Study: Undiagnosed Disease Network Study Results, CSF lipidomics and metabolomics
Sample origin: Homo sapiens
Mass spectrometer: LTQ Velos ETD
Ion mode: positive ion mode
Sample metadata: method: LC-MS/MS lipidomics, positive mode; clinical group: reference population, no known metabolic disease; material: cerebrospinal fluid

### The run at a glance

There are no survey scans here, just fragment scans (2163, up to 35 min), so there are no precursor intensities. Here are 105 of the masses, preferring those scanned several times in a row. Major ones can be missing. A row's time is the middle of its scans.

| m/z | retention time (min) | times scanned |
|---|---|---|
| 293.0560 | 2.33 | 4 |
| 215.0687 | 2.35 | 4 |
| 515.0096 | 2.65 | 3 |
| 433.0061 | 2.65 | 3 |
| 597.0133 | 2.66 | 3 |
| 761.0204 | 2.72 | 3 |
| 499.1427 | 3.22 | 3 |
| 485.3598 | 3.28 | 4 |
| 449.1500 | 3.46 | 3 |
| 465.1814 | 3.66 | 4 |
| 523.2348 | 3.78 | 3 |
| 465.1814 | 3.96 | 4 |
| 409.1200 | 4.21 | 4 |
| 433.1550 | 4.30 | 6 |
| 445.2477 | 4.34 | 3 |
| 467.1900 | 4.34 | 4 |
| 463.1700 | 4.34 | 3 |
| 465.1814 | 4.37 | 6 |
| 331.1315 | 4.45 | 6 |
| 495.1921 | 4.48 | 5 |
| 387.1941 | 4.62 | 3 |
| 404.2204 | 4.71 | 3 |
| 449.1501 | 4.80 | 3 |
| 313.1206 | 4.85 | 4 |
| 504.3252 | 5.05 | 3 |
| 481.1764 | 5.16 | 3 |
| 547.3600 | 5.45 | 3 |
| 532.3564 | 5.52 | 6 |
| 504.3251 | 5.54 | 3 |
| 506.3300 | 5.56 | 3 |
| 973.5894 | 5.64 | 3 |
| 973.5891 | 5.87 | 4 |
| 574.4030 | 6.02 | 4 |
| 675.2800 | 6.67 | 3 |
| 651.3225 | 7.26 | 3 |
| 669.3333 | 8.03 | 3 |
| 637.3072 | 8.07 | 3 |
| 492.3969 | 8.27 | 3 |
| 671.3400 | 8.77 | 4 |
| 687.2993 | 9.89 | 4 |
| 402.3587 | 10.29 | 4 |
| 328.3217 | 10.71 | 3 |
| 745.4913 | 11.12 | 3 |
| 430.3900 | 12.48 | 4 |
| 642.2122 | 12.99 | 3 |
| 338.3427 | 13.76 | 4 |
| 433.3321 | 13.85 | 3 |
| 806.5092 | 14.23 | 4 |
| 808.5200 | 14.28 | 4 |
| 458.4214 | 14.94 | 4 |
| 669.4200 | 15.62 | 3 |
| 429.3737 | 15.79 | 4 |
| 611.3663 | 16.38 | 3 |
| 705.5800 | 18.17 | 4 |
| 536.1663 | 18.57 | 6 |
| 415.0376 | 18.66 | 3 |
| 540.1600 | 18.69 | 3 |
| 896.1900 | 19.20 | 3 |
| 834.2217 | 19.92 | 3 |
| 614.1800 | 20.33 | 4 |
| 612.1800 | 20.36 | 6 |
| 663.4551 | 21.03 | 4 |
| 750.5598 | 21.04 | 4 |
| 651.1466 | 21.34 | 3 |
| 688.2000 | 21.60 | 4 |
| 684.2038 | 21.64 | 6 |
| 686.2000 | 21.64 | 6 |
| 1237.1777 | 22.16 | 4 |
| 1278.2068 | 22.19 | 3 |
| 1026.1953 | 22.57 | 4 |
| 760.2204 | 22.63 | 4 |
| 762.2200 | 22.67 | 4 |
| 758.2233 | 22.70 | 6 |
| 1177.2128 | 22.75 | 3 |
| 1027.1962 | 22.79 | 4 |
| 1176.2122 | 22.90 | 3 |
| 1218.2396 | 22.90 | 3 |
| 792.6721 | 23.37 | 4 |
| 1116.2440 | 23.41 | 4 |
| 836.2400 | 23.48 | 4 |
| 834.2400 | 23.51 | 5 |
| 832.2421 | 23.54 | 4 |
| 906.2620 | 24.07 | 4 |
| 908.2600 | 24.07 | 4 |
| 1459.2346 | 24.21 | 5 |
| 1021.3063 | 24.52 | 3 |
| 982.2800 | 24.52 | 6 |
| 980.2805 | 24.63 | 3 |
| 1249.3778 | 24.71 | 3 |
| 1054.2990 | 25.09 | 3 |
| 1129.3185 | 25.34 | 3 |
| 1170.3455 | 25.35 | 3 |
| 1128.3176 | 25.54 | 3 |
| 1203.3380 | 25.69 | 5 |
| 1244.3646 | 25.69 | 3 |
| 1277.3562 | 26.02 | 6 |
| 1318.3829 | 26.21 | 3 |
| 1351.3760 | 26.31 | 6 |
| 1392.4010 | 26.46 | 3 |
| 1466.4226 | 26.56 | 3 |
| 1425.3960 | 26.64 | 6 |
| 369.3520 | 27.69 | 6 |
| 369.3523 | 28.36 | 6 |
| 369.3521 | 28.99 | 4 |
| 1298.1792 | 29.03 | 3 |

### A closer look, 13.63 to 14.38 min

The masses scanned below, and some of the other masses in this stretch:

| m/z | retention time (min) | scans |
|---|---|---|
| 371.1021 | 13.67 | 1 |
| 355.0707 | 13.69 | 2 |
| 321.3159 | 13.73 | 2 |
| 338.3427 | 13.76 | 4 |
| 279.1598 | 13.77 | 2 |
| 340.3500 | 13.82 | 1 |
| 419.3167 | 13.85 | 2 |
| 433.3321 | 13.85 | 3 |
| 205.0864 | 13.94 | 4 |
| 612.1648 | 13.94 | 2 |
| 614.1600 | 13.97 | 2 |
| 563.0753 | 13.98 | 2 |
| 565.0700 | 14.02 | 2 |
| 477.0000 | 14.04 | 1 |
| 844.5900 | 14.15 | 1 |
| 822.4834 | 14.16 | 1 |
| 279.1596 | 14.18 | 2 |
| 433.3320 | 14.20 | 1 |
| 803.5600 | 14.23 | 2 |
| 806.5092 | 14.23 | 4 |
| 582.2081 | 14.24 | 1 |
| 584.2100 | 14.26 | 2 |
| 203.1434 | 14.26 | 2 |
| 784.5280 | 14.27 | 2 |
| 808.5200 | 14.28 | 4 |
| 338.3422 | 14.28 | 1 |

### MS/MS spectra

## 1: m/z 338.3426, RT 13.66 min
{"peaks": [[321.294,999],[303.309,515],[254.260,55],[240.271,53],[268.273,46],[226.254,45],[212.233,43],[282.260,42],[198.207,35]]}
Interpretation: Composition C22H44NO+; not identified further. This scan alone may not settle the call. Some main peaks are unassigned, so the spectrum may be mixed.

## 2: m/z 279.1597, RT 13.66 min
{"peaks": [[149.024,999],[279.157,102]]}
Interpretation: Ion C16H23O4+, likely [M+H]+ of C16H22O4; structure open. (p = 0.88) Likely class: Benzene and substituted derivatives.

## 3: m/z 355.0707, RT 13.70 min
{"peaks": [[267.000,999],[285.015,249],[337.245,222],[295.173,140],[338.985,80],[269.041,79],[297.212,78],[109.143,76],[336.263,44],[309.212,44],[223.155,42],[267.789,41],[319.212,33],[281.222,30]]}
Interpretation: Reads as siloxane background ion. This scan alone may not settle the call. (p = 0.93)

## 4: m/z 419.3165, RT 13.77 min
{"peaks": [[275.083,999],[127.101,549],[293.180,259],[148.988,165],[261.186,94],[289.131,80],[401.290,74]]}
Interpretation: Composition C26H43O4+; not identified further. This scan alone may not settle the call. Some main peaks are unassigned, so the spectrum may be mixed.

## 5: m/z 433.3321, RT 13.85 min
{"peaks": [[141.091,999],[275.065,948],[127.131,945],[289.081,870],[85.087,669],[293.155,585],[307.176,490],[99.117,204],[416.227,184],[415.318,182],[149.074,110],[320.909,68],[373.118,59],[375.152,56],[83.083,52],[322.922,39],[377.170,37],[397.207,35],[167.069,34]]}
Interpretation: Assigned ions: 141.091 C8H13O2+, 99.117 C7H15+. Tentative composition C27H45O4+. Some main peaks are unassigned, so the spectrum may be mixed.

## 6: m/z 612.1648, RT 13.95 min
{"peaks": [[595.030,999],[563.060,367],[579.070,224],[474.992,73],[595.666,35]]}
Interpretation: Reads as siloxane background ion. This scan alone may not settle the call. (p = 0.93)

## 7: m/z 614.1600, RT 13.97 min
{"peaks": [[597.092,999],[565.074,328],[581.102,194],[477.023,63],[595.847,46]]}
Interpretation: Reads as siloxane background ion. This scan alone may not settle the call. (p = 0.93)

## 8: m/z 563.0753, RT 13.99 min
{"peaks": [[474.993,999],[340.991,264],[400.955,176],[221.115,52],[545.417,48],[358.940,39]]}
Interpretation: Reads as inorganic or metal-containing ion. This scan alone may not settle the call. (p = 0.78)

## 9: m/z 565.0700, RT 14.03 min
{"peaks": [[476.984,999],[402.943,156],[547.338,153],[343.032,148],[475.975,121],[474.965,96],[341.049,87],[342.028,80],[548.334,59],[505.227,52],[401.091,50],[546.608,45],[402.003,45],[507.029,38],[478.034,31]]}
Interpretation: Reads as siloxane background ion. This scan alone may not settle the call. (p = 0.93)

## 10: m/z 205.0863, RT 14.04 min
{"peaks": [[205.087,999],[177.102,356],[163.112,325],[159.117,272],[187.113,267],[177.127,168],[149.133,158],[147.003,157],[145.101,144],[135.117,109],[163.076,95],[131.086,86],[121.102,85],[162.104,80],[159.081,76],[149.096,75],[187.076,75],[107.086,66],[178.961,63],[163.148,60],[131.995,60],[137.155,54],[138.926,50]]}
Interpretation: Composition C12H13O3+; not identified further. This scan alone may not settle the call.

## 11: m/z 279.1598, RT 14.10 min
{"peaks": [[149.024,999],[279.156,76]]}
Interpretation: Ion C16H23O4+, likely [M+H]+ of C16H22O4; structure open. (p = 0.87) Likely class: Benzene and substituted derivatives.

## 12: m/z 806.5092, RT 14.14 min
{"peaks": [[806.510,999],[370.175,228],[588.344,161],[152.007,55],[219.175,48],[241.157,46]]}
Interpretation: [M+Na]+ of C48H69N3O6; a weak lead is CC(C)Cc1cc(Cn2c(=O)n(Cc3cc(CC(C)C)c(O)c(C(C)(C)C)c3)c(=O)n(Cc3cc(CC(C)C)c(O)c(C(C)(C)C)c3)c2=O)cc(C(C)(C)C)c1O or something close to it. (p = 0.51)

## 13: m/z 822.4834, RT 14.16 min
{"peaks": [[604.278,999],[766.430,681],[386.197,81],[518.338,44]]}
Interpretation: Appears at about the same time as scan 12, and together they fit one molecule, C48H69N3O6, as [M+Na]+ there and [M+K]+ here. So this ion is probably C48H69KN3O6+.

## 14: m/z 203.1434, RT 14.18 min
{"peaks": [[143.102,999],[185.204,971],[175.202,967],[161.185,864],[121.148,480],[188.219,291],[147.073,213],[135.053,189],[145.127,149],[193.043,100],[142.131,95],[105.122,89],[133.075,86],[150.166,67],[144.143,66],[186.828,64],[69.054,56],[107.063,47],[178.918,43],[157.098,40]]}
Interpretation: Tentative composition C14H19O+. This scan alone may not settle the call.

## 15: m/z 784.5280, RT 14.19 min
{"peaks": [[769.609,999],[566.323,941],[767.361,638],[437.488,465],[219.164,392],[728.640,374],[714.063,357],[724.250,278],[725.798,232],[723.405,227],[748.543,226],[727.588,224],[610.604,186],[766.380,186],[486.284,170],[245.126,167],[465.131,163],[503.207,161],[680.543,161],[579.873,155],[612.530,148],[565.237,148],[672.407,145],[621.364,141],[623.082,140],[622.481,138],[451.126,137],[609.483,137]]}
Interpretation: Comes out with scan 12, and the two masses fit one molecule, C48H69N3O6, as [M+Na]+ there and [M+H]+ here. That would make the ion C48H70N3O6+.

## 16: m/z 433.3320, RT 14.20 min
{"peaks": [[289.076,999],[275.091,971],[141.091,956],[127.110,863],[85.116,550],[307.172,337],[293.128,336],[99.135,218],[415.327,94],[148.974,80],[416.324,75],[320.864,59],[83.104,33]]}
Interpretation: Tentative composition C27H45O4+. This scan alone may not settle the call. Some main peaks are unassigned, so the spectrum may be mixed.

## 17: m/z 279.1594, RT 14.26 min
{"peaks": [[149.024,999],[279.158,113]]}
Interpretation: Ion C16H23O4+, likely [M+H]+ of C16H22O4; structure open. (p = 0.89) Likely class: Benzene and substituted derivatives. This scan alone may not settle the call.

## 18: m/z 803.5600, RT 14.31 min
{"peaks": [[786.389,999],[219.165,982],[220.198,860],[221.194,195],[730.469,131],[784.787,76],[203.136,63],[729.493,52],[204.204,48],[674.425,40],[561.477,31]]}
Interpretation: Tentative composition C48H73N4O6+. The selected precursor is its M+2 isotope peak.

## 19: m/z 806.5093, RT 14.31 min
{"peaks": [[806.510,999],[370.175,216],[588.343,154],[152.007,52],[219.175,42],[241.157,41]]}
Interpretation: Assigned product ions: 370.175 C18H25N3NaO4+, 219.175 C15H23O+, 152.007 C3H3N3NaO3+. [M+Na]+ of C48H69N3O6; a weak lead is CC(C)Cc1cc(Cn2c(=O)n(Cc3cc(CC(C)C)c(O)c(C(C)(C)C)c3)c(=O)n(Cc3cc(CC(C)C)c(O)c(C(C)(C)C)c3)c2=O)cc(C(C)(C)C)c1O or something close to it. (p = 0.51) Likely class: Benzene and substituted derivatives.

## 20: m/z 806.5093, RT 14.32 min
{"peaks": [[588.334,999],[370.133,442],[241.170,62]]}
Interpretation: Ion C48H69N3NaO6+, likely [M+Na]+ of C48H69N3O6; structure open. (p = 0.75) Likely class: Benzene and substituted derivatives. This scan alone may not settle the call.

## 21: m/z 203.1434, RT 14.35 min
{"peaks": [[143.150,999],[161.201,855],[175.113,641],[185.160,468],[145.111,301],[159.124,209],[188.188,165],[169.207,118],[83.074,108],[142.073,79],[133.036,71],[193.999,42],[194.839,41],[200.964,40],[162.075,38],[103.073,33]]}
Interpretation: Tentative composition C14H19O+. This scan alone may not settle the call.

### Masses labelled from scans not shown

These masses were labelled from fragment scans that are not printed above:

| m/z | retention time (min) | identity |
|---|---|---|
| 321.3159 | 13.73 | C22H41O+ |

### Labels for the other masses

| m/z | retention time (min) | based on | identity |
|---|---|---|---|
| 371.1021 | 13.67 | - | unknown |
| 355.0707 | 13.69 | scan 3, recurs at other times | probably a siloxane background ion (perhaps background, or a peak's tail) |
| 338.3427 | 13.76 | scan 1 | probably C22H44NO+ (the spectrum may be mixed) |
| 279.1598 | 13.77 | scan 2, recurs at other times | probably C16H22O4 [M+H]+ (perhaps background, or a peak's tail) |
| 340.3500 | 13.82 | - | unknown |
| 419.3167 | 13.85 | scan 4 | probably C26H43O4+ (the spectrum may be mixed) |
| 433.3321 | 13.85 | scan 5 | tentatively C27H45O4+ (the spectrum may be mixed) |
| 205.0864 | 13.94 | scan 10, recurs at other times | probably C12H13O3+ (perhaps background, or a peak's tail) |
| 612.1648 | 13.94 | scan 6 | probably a siloxane background ion |
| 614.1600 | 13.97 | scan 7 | probably a siloxane background ion |
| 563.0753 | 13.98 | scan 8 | probably an inorganic or metal-containing ion |
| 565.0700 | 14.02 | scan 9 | probably a siloxane background ion |
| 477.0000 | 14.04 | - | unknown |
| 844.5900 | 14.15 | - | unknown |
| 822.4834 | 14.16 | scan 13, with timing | probably [M+K]+ of the molecule that gives 806.5092 (C48H69N3O6), usually a lab contaminant |
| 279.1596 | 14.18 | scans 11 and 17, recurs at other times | probably C16H22O4 [M+H]+ (perhaps background, or a peak's tail) |
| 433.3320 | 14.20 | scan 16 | tentatively C27H45O4+ (the spectrum may be mixed) |
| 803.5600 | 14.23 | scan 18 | perhaps an isotope peak of C48H73N4O6+ |
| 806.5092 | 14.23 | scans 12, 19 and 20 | tentatively CC(C)Cc1cc(Cn2c(=O)n(Cc3cc(CC(C)C)c(O)c(C(C)(C)C)c3)c(=O)n(Cc3cc(CC(C)C)c(O)c(C(C)(C)C)c3)c2=O)cc(C(C)(C)C)c1O or an isomer, C48H69N3O6 [M+Na]+, usually a lab contaminant |
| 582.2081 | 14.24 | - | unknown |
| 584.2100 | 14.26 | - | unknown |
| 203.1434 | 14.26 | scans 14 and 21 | tentatively C14H19O+ |
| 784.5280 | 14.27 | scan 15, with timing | probably [M+H]+ of the molecule that gives 806.5092 (C48H69N3O6), usually a lab contaminant |
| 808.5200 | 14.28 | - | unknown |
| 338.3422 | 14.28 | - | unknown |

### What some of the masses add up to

- At 14.23 min, 3 masses probably come from one molecule, tentatively CC(C)Cc1cc(Cn2c(=O)n(Cc3cc(CC(C)C)c(O)c(C(C)(C)C)c3)c(=O)n(Cc3cc(CC(C)C)c(O)c(C(C)(C)C)c3)c2=O)cc(C(C)(C)C)c1O or an isomer (C48H69N3O6), usually a lab contaminant: 806.5092 [M+Na]+, 784.5280 [M+H]+ and 822.4834 [M+K]+.